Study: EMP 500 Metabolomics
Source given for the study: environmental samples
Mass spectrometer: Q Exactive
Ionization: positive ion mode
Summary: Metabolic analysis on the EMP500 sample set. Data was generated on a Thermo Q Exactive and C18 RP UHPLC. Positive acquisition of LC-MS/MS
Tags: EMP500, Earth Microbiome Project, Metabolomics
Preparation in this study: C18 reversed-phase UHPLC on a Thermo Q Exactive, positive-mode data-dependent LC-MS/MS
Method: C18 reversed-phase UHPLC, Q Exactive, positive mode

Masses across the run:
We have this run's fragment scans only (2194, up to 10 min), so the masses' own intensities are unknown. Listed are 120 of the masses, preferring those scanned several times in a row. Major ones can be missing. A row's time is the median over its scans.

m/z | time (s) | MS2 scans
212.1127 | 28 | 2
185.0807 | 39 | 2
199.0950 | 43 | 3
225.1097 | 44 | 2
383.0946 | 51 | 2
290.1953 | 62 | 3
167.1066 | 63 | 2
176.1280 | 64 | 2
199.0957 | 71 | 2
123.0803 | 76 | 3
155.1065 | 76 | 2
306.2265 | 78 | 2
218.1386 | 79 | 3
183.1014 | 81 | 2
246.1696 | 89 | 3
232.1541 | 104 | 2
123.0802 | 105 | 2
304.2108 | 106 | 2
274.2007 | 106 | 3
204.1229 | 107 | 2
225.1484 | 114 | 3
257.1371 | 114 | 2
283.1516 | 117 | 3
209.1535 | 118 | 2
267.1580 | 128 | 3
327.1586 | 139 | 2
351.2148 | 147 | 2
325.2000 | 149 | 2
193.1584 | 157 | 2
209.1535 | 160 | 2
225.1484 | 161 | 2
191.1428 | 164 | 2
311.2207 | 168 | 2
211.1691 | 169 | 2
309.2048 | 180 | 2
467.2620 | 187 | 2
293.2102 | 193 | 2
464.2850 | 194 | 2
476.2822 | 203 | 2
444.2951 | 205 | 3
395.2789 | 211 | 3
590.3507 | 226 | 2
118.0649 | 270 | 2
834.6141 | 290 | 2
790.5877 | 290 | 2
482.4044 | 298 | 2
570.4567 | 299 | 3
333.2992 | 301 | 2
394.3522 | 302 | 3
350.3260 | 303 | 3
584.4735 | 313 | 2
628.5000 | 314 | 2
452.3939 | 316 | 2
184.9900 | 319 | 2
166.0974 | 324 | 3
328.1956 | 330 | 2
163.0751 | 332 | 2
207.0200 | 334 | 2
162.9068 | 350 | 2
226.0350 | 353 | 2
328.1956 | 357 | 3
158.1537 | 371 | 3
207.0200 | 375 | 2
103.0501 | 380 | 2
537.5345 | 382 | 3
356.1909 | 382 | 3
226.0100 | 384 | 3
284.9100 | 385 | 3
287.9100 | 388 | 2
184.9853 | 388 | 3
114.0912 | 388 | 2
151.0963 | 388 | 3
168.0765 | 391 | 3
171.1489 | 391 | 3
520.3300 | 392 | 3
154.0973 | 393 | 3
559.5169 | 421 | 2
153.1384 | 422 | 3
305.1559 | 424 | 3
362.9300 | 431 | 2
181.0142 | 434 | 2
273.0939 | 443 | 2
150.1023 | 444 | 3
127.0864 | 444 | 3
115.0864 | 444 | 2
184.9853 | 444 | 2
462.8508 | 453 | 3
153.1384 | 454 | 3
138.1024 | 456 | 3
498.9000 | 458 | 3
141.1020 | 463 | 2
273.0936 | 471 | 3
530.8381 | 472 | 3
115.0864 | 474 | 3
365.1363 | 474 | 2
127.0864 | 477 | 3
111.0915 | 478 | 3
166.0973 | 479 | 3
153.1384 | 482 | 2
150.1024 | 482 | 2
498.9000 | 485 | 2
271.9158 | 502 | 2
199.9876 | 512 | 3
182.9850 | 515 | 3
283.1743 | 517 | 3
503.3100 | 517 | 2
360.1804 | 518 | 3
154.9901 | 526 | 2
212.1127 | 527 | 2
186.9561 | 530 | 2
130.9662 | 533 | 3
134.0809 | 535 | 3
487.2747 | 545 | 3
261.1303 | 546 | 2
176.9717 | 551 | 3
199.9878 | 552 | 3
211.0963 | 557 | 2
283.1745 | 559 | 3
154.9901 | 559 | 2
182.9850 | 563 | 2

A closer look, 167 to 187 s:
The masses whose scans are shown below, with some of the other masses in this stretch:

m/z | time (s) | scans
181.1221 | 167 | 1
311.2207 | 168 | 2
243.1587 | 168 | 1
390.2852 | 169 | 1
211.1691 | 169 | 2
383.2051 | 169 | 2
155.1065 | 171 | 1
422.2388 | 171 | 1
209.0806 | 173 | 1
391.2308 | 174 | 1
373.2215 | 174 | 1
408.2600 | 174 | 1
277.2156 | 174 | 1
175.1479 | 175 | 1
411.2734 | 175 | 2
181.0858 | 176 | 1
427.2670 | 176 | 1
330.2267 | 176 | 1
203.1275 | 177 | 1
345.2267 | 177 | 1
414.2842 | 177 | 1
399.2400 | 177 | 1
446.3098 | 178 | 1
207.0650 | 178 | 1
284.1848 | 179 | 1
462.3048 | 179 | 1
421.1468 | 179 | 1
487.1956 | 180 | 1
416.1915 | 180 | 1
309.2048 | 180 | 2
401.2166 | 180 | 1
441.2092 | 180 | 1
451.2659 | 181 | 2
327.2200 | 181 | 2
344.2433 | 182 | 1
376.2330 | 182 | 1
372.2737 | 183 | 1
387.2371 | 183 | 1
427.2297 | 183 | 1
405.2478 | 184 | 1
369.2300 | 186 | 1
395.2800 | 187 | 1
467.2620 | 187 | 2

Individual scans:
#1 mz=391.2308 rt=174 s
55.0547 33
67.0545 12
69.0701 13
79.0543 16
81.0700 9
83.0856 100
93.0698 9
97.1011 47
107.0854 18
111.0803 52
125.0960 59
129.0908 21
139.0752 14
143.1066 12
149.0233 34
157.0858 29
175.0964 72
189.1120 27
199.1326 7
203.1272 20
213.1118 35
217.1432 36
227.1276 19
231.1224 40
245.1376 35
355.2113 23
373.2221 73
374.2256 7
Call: Tentative composition C19H35O8+.
Peak assignments:
  373.2221 = C19H33O7+
  355.2113 = C19H31O6+
  245.1376 = C12H21O5+
  231.1224 = C11H19O5+
  227.1276 = C12H19O4+
  217.1432 = C11H21O4+
  213.1118 = C11H17O4+
  203.1272 = C10H19O4+
  199.1326 = C11H19O3+
  189.1120 = C9H17O4+
  175.0964 = C8H15O4+
  157.0858 = C8H13O3+
  149.0233 = C8H5O3+
  143.1066 = C8H15O2+
  139.0752 = C8H11O2+
  129.0908 = C7H13O2+
  125.0960 = C8H13O+
  111.0803 = C7H11O+
  107.0854 = C8H11+
  97.1011 = C7H13+
  93.0698 = C7H9+
  83.0856 = C6H11+
  81.0700 = C6H9+
  79.0543 = C6H7+
  69.0701 = C5H9+
  67.0545 = C5H7+
  55.0547 = C4H7+

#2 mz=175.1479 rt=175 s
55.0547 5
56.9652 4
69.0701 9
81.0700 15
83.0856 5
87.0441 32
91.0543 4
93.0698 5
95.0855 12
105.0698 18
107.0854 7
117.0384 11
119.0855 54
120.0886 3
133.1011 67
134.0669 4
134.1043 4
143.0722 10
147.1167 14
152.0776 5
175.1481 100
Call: The ion is C13H19+. (p = 1.00).
Candidates for C13H20O [M+H-H2O]+, with the chance of each:
  2,5,5-trimethyl-1,3,6,7-tetrahydronaphthalen-2-ol, CC1(O)CC=C2C(=CCCC2(C)C)C1 (0.12)
  CC1=CC2=CC(O)CC(C)(C)C2CC1 (in silico) (0.03)
  something else (0.85)
Peak assignments:
  175.1481 = C13H19+ precursor
  147.1167 = C11H15+
  133.1011 = C10H13+
  119.0855 = C9H11+
  107.0854 = C8H11+
  105.0698 = C8H9+
  95.0855 = C7H11+
  93.0698 = C7H9+
  91.0543 = C7H7+
  83.0856 = C6H11+
  81.0700 = C6H9+
  69.0701 = C5H9+
  55.0547 = C4H7+

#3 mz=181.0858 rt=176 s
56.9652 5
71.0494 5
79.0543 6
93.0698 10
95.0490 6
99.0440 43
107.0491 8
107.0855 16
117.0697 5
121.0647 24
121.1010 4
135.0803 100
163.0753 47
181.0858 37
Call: Level 3: related to the [M+H]+ ion of Phloroglucinol, Oc1cc(O)cc(O)c1, with +C4H6 (+54.0470 Da). Formula C10H12O3, [M+H]+. The scaffold is a hypothesis.
Peak assignments:
  181.0858 = C10H13O3+ precursor
  163.0753 = C10H11O2+
  135.0803 = C9H11O+
  121.0647 = C8H9O+
  107.0855 = C8H11+
  99.0440 = C5H7O2+
  71.0494 = C4H7O+

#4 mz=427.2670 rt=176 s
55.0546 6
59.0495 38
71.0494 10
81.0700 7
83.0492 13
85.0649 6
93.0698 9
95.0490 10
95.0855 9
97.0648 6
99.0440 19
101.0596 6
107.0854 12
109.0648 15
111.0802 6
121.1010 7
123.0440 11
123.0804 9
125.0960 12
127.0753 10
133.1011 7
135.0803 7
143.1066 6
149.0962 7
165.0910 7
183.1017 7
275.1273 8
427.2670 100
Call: By mass alone: 149.0962 C10H13O+, 143.1066 C8H15O2+, 135.0803 C9H11O+, 133.1011 C10H13+, 127.0753 C7H11O2+, 125.0960 C8H13O+, 123.0804 C8H11O+, 123.0440 C7H7O2+, 121.1010 C9H13+, 111.0802 C7H11O+, 109.0648 C7H9O+, 107.0854 C8H11+, 101.0596 C5H9O2+, 99.0440 C5H7O2+, 97.0648 C6H9O+, 95.0855 C7H11+, 95.0490 C6H7O+, 93.0698 C7H9+, 85.0649 C5H9O+, 83.0492 C5H7O+, 81.0700 C6H9+, 71.0494 C4H7O+, 59.0495 C3H7O+, 55.0546 C4H7+. Candidate ion formulas, none certain: C23H39O7+, score 0.21. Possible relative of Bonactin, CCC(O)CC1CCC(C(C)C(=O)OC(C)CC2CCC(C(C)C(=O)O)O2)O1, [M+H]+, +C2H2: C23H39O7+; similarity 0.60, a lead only.

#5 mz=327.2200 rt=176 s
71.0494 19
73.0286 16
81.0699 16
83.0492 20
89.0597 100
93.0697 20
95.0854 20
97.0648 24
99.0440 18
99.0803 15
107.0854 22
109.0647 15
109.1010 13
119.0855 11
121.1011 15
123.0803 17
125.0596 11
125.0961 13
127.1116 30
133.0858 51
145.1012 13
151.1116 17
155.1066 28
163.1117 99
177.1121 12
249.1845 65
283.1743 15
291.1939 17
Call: By mass alone: 163.1117 C11H15O+, 151.1116 C10H15O+, 127.1116 C8H15O+, 125.0961 C8H13O+, 125.0596 C7H9O2+, 123.0803 C8H11O+, 121.1011 C9H13+, 119.0855 C9H11+, 109.1010 C8H13+, 109.0647 C7H9O+, 107.0854 C8H11+, 99.0803 C6H11O+, 99.0440 C5H7O2+, 97.0648 C6H9O+, 95.0854 C7H11+, 93.0697 C7H9+, 89.0597 C4H9O2+, 83.0492 C5H7O+, 81.0699 C6H9+, 73.0286 C3H5O2+, 71.0494 C4H7O+. Commonly read as 89.0597 (polyethylene glycol unit), though other structures fit.

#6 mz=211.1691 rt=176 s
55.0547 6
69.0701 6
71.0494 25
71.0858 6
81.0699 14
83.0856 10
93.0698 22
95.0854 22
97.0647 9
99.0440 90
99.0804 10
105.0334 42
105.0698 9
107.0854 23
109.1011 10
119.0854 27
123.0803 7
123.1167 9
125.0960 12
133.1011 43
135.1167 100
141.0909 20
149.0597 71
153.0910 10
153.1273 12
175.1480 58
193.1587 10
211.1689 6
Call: Likely formula C13H22O2 ([M+H]+, ion C13H23O2+). (p = 0.99).
Peak assignments:
  211.1689 = C13H23O2+ precursor
  193.1587 = C13H21O+
  175.1480 = C13H19+
  153.1273 = C10H17O+
  153.0910 = C9H13O2+
  141.0909 = C8H13O2+
  135.1167 = C10H15+
  133.1011 = C10H13+
  125.0960 = C8H13O+
  123.1167 = C9H15+
  123.0803 = C8H11O+
  109.1011 = C8H13+
  107.0854 = C8H11+
  105.0698 = C8H9+
  99.0804 = C6H11O+
  99.0440 = C5H7O2+
  97.0647 = C6H9O+
  95.0854 = C7H11+
  93.0698 = C7H9+
  83.0856 = C6H11+
  81.0699 = C6H9+
  71.0858 = C5H11+
  71.0494 = C4H7O+
  69.0701 = C5H9+
  55.0547 = C4H7+

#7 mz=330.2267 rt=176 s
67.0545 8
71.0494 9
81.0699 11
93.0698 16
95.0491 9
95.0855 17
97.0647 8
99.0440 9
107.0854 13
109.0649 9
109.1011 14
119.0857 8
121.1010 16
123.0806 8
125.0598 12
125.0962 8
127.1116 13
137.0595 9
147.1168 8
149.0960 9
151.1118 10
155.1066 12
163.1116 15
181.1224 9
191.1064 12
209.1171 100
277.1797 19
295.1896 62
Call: Likely formula C17H28O5 ([M+NH4]+, ion C17H32NO5+). (p = 0.97).
Peak assignments:
  295.1896 = C17H27O4+
  277.1797 = C17H25O3+
  181.1224 = C11H17O2+
  163.1116 = C11H15O+
  155.1066 = C9H15O2+
  151.1118 = C10H15O+
  149.0960 = C10H13O+
  147.1168 = C11H15+
  137.0595 = C8H9O2+
  127.1116 = C8H15O+
  125.0962 = C8H13O+
  125.0598 = C7H9O2+
  123.0806 = C8H11O+
  121.1010 = C9H13+
  119.0857 = C9H11+
  109.1011 = C8H13+
  109.0649 = C7H9O+
  107.0854 = C8H11+
  99.0440 = C5H7O2+
  97.0647 = C6H9O+
  95.0855 = C7H11+
  95.0491 = C6H7O+
  93.0698 = C7H9+
  81.0699 = C6H9+
  71.0494 = C4H7O+
  67.0545 = C5H7+

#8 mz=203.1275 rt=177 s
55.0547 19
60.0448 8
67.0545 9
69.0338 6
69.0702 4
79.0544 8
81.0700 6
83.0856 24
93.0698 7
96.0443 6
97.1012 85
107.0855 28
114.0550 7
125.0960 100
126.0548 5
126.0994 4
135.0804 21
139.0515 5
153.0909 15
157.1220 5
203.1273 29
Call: The ion is C10H19O4+. (p = 1.00).
Peak assignments:
  203.1273 = C10H19O4+ precursor
  157.1220 = C9H17O2+
  153.0909 = C9H13O2+
  135.0804 = C9H11O+
  125.0960 = C8H13O+
  107.0855 = C8H11+
  97.1012 = C7H13+
  93.0698 = C7H9+
  83.0856 = C6H11+
  81.0700 = C6H9+
  79.0544 = C6H7+
  69.0702 = C5H9+
  69.0338 = C4H5O+
  67.0545 = C5H7+
  55.0547 = C4H7+

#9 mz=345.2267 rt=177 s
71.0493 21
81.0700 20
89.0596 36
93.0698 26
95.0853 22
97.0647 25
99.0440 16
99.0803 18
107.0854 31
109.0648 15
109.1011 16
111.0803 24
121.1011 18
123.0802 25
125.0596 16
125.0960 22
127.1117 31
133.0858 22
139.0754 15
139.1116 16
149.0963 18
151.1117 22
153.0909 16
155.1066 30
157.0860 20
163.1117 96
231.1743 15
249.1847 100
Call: Likely formula C18H32O6 ([M+H]+, ion C18H33O6+). (p = 0.96).
Peak assignments:
  249.1847 = C16H25O2+
  231.1743 = C16H23O+
  163.1117 = C11H15O+
  157.0860 = C8H13O3+
  155.1066 = C9H15O2+
  153.0909 = C9H13O2+
  151.1117 = C10H15O+
  149.0963 = C10H13O+
  139.1116 = C9H15O+
  139.0754 = C8H11O2+
  133.0858 = C6H13O3+
  127.1117 = C8H15O+
  125.0960 = C8H13O+
  125.0596 = C7H9O2+
  123.0802 = C8H11O+
  121.1011 = C9H13+
  111.0803 = C7H11O+
  109.1011 = C8H13+
  109.0648 = C7H9O+
  107.0854 = C8H11+
  99.0803 = C6H11O+
  99.0440 = C5H7O2+
  97.0647 = C6H9O+
  95.0853 = C7H11+
  93.0698 = C7H9+
  89.0596 = C4H9O2+
  81.0700 = C6H9+
  71.0493 = C4H7O+

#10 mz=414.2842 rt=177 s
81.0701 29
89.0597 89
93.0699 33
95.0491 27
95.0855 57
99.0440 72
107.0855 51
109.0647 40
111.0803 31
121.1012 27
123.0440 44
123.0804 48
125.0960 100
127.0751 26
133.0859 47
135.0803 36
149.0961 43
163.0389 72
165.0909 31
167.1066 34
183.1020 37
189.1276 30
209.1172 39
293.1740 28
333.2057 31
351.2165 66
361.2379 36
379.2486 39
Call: Likely formula C22H36O6 ([M+NH4]+, ion C22H40NO6+). (p = 0.92).
Peak assignments:
  379.2486 = C22H35O5+
  361.2379 = C22H33O4+
  351.2165 = C20H31O5+
  333.2057 = C20H29O4+
  209.1172 = C12H17O3+
  189.1276 = C13H17O+
  183.1020 = C10H15O3+
  167.1066 = C10H15O2+
  165.0909 = C10H13O2+
  163.0389 = C9H7O3+
  149.0961 = C10H13O+
  135.0803 = C9H11O+
  127.0751 = C7H11O2+
  125.0960 = C8H13O+
  123.0804 = C8H11O+
  123.0440 = C7H7O2+
  121.1012 = C9H13+
  111.0803 = C7H11O+
  109.0647 = C7H9O+
  107.0855 = C8H11+
  99.0440 = C5H7O2+
  95.0855 = C7H11+
  95.0491 = C6H7O+
  93.0699 = C7H9+
  81.0701 = C6H9+

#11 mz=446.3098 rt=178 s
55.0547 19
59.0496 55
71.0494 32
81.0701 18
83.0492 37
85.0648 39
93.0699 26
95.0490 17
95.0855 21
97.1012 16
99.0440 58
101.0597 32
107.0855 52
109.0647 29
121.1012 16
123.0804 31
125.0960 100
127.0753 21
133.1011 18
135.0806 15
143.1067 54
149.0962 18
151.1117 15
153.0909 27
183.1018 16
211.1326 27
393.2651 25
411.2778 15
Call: Likely formula C23H40O7 ([M+NH4]+, ion C23H44NO7+). (p = 0.92).
Peak assignments:
  211.1326 = C12H19O3+
  183.1018 = C10H15O3+
  153.0909 = C9H13O2+
  151.1117 = C10H15O+
  149.0962 = C10H13O+
  143.1067 = C8H15O2+
  135.0806 = C9H11O+
  133.1011 = C10H13+
  127.0753 = C7H11O2+
  125.0960 = C8H13O+
  123.0804 = C8H11O+
  121.1012 = C9H13+
  109.0647 = C7H9O+
  107.0855 = C8H11+
  101.0597 = C5H9O2+
  99.0440 = C5H7O2+
  97.1012 = C7H13+
  95.0855 = C7H11+
  95.0490 = C6H7O+
  93.0699 = C7H9+
  85.0648 = C5H9O+
  83.0492 = C5H7O+
  81.0701 = C6H9+
  71.0494 = C4H7O+
  59.0496 = C3H7O+
  55.0547 = C4H7+

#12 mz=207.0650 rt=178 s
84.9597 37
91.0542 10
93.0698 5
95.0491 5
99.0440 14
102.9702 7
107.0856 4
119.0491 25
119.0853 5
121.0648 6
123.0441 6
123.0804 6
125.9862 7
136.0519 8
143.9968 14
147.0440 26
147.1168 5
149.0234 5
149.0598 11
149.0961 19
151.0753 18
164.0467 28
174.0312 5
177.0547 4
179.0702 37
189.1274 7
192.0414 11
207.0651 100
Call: Likely formula C11H10O4 ([M+H]+, ion C11H11O4+). (p = 0.95).
Peak assignments:
  207.0651 = C11H11O4+ precursor
  192.0414 = C10H8O4+•
  179.0702 = C10H11O3+
  177.0547 = C10H9O3+
  174.0312 = C10H6O3+•
  164.0467 = C9H8O3+•
  151.0753 = C9H11O2+
  149.0598 = C9H9O2+
  149.0234 = C8H5O3+
  147.0440 = C9H7O2+
  136.0519 = C8H8O2+•
  123.0804 = C8H11O+
  123.0441 = C7H7O2+
  121.0648 = C8H9O+
  119.0853 = C9H11+
  119.0491 = C8H7O+
  107.0856 = C8H11+
  99.0440 = C5H7O2+
  95.0491 = C6H7O+
  93.0698 = C7H9+
  91.0542 = C7H7+

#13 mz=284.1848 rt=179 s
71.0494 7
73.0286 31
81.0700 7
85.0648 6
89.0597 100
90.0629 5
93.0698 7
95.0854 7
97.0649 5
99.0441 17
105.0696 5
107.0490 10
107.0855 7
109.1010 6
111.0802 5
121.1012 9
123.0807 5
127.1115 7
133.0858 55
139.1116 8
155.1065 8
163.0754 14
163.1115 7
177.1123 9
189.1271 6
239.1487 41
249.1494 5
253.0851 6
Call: Tentative composition C15H26NO4+. A better scan would help confirm this. (p = 0.81).
Peak assignments:
  249.1494 = C15H21O3+
  189.1271 = C13H17O+
  163.1115 = C11H15O+
  155.1065 = C9H15O2+
  139.1116 = C9H15O+
  127.1115 = C8H15O+
  123.0807 = C8H11O+
  121.1012 = C9H13+
  111.0802 = C7H11O+
  109.1010 = C8H13+
  107.0855 = C8H11+
  107.0490 = C7H7O+
  105.0696 = C8H9+
  99.0441 = C5H7O2+
  97.0649 = C6H9O+
  95.0854 = C7H11+
  93.0698 = C7H9+
  85.0648 = C5H9O+
  81.0700 = C6H9+
  73.0286 = C3H5O2+
  71.0494 = C4H7O+

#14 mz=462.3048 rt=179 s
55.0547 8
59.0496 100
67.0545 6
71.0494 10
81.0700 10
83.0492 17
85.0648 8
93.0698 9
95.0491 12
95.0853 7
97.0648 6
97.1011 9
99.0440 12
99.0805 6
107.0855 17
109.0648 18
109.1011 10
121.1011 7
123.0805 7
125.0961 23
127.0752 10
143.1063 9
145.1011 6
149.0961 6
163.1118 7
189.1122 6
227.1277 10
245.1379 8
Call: Likely formula C23H40O8 ([M+NH4]+, ion C23H44NO8+). (p = 0.76).
Peak assignments:
  245.1379 = C12H21O5+
  227.1277 = C12H19O4+
  189.1122 = C9H17O4+
  163.1118 = C11H15O+
  149.0961 = C10H13O+
  145.1011 = C11H13+
  143.1063 = C8H15O2+
  127.0752 = C7H11O2+
  125.0961 = C8H13O+
  123.0805 = C8H11O+
  121.1011 = C9H13+
  109.1011 = C8H13+
  109.0648 = C7H9O+
  107.0855 = C8H11+
  99.0805 = C6H11O+
  99.0440 = C5H7O2+
  97.1011 = C7H13+
  97.0648 = C6H9O+
  95.0853 = C7H11+
  95.0491 = C6H7O+
  93.0698 = C7H9+
  85.0648 = C5H9O+
  83.0492 = C5H7O+
  81.0700 = C6H9+
  71.0494 = C4H7O+
  67.0545 = C5H7+
  59.0496 = C3H7O+
  55.0547 = C4H7+

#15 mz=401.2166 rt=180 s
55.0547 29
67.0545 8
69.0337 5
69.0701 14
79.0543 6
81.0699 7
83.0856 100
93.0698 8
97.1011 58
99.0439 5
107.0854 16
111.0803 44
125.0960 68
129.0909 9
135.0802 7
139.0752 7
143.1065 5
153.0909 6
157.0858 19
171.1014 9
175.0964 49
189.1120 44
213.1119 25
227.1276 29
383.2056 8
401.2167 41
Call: Tentative composition C20H33O8+. (p = 0.70).
Peak assignments:
  401.2167 = C20H33O8+ precursor
  383.2056 = C20H31O7+
  227.1276 = C12H19O4+
  213.1119 = C11H17O4+
  189.1120 = C9H17O4+
  175.0964 = C8H15O4+
  171.1014 = C9H15O3+
  157.0858 = C8H13O3+
  153.0909 = C9H13O2+
  143.1065 = C8H15O2+
  139.0752 = C8H11O2+
  135.0802 = C9H11O+
  129.0909 = C7H13O2+
  125.0960 = C8H13O+
  111.0803 = C7H11O+
  107.0854 = C8H11+
  99.0439 = C5H7O2+
  97.1011 = C7H13+
  93.0698 = C7H9+
  83.0856 = C6H11+
  81.0699 = C6H9+
  79.0543 = C6H7+
  69.0701 = C5H9+
  69.0337 = C4H5O+
  67.0545 = C5H7+
  55.0547 = C4H7+

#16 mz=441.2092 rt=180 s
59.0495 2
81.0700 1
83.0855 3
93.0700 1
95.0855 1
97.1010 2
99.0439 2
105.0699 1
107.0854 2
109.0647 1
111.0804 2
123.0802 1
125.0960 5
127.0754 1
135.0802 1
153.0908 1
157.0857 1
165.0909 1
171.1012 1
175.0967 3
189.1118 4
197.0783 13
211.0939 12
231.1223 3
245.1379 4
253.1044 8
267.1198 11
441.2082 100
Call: Tentative composition C20H34NaO9+.
Peak assignments:
  441.2082 = C20H34NaO9+ precursor
  267.1198 = C12H20NaO5+
  253.1044 = C11H18NaO5+
  245.1379 = C12H21O5+
  231.1223 = C11H19O5+
  211.0939 = C9H16NaO4+
  197.0783 = C8H14NaO4+
  189.1118 = C9H17O4+
  175.0967 = C8H15O4+
  171.1012 = C9H15O3+
  165.0909 = C10H13O2+
  157.0857 = C8H13O3+
  153.0908 = C9H13O2+
  135.0802 = C9H11O+
  127.0754 = C7H11O2+
  125.0960 = C8H13O+
  123.0802 = C8H11O+
  111.0804 = C7H11O+
  109.0647 = C7H9O+
  107.0854 = C8H11+
  105.0699 = C8H9+
  99.0439 = C5H7O2+
  97.1010 = C7H13+
  95.0855 = C7H11+
  93.0700 = C7H9+
  83.0855 = C6H11+
  81.0700 = C6H9+
  59.0495 = C3H7O+

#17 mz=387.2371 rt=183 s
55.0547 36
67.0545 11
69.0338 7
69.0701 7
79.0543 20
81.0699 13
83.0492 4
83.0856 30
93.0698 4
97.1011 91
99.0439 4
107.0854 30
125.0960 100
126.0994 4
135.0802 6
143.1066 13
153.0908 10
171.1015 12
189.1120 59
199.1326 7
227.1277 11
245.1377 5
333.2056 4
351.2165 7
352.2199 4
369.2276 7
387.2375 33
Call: The ion is C20H35O7+. (p = 1.00).
Peak assignments:
  387.2375 = C20H35O7+ precursor
  369.2276 = C20H33O6+
  351.2165 = C20H31O5+
  333.2056 = C20H29O4+
  245.1377 = C12H21O5+
  227.1277 = C12H19O4+
  199.1326 = C11H19O3+
  189.1120 = C9H17O4+
  171.1015 = C9H15O3+
  153.0908 = C9H13O2+
  143.1066 = C8H15O2+
  135.0802 = C9H11O+
  125.0960 = C8H13O+
  107.0854 = C8H11+
  99.0439 = C5H7O2+
  97.1011 = C7H13+
  93.0698 = C7H9+
  83.0856 = C6H11+
  83.0492 = C5H7O+
  81.0699 = C6H9+
  79.0543 = C6H7+
  69.0701 = C5H9+
  69.0338 = C4H5O+
  67.0545 = C5H7+
  55.0547 = C4H7+

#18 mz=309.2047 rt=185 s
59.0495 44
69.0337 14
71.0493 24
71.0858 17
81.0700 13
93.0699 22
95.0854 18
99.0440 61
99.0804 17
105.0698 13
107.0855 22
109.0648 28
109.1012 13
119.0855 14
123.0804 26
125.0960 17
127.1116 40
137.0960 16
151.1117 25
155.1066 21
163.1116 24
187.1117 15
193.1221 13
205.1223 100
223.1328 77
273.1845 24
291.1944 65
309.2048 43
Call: Appears at about the same time as scan 9, and the two masses fit one molecule, C18H32O6, as [M+H]+ there and [M+H-2H2O]+ here. The ion is then C18H29O4+.
Peak assignments:
  309.2048 = C18H29O4+ precursor
  291.1944 = C18H27O3+
  273.1845 = C18H25O2+
  223.1328 = C13H19O3+
  205.1223 = C13H17O2+
  193.1221 = C12H17O2+
  163.1116 = C11H15O+
  155.1066 = C9H15O2+
  151.1117 = C10H15O+
  137.0960 = C9H13O+
  127.1116 = C8H15O+
  125.0960 = C8H13O+
  123.0804 = C8H11O+
  119.0855 = C9H11+
  109.1012 = C8H13+
  109.0648 = C7H9O+
  107.0855 = C8H11+
  105.0698 = C8H9+
  99.0804 = C6H11O+
  99.0440 = C5H7O2+
  95.0854 = C7H11+
  93.0699 = C7H9+
  81.0700 = C6H9+
  71.0858 = C5H11+
  71.0493 = C4H7O+
  69.0337 = C4H5O+
  59.0495 = C3H7O+

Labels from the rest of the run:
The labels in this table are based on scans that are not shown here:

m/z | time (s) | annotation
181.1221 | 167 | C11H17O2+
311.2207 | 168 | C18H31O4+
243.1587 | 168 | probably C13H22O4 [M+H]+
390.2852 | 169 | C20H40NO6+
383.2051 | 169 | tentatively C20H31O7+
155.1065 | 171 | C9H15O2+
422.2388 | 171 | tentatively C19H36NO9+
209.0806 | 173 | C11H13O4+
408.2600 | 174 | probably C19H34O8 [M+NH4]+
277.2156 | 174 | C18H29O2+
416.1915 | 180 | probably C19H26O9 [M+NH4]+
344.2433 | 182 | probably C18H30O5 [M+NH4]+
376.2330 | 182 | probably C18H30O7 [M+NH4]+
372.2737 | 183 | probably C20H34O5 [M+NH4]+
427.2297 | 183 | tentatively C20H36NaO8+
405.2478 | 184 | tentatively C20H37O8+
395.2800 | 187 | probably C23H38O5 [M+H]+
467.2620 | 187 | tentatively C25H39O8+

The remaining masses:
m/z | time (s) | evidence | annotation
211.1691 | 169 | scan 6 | probably C13H22O2 [M+H]+
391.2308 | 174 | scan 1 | tentatively C19H35O8+
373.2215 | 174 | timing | probably [M+H-H2O]+ of the molecule that gives 408.2600 (C19H34O8)
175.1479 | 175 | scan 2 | C13H19+
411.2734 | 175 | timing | probably [M+H-H2O]+ of the molecule that gives 446.3098 (C23H40O7)
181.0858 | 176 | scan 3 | probably C10H12O3 [M+H]+
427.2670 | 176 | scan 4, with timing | probably [M+H-H2O]+ of the molecule that gives 462.3048 (C23H40O8)
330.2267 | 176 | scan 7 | probably C17H28O5 [M+NH4]+
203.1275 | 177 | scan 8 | C10H19O4+
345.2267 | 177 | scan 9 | probably C18H32O6 [M+H]+
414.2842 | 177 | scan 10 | probably C22H36O6 [M+NH4]+
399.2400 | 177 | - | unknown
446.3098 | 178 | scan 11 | probably C23H40O7 [M+NH4]+
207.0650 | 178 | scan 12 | probably C11H10O4 [M+H]+
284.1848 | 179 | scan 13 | tentatively C15H26NO4+
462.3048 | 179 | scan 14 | probably C23H40O8 [M+NH4]+
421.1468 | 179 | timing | probably [M+Na]+ of the molecule that gives 416.1915 (C19H26O9)
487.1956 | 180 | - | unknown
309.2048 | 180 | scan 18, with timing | probably [M+H-2H2O]+ of the molecule that gives 345.2267 (C18H32O6)
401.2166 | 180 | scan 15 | tentatively C20H33O8+
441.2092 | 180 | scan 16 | tentatively C20H34NaO9+
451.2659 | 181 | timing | probably [M+Na]+ of the molecule that gives 446.3098 (C23H40O7)
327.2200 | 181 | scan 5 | unknown
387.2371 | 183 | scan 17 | C20H35O7+
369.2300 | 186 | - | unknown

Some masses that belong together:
- At 174 s, 2 masses probably come from one molecule, C19H34O8: 408.2600 [M+NH4]+ and 373.2215 [M+H-H2O]+.
- At 177 s, 2 masses probably come from one molecule, C18H32O6: 345.2267 [M+H]+ and 309.2048 [M+H-2H2O]+.
- At 178 s, 3 masses probably come from one molecule, C23H40O7: 446.3098 [M+NH4]+, 451.2659 [M+Na]+ and 411.2734 [M+H-H2O]+.
- At 179 s, 2 masses probably come from one molecule, C23H40O8: 462.3048 [M+NH4]+ and 427.2670 [M+H-H2O]+.
- At 180 s, 2 masses probably come from one molecule, C19H26O9: 416.1915 [M+NH4]+ and 421.1468 [M+Na]+.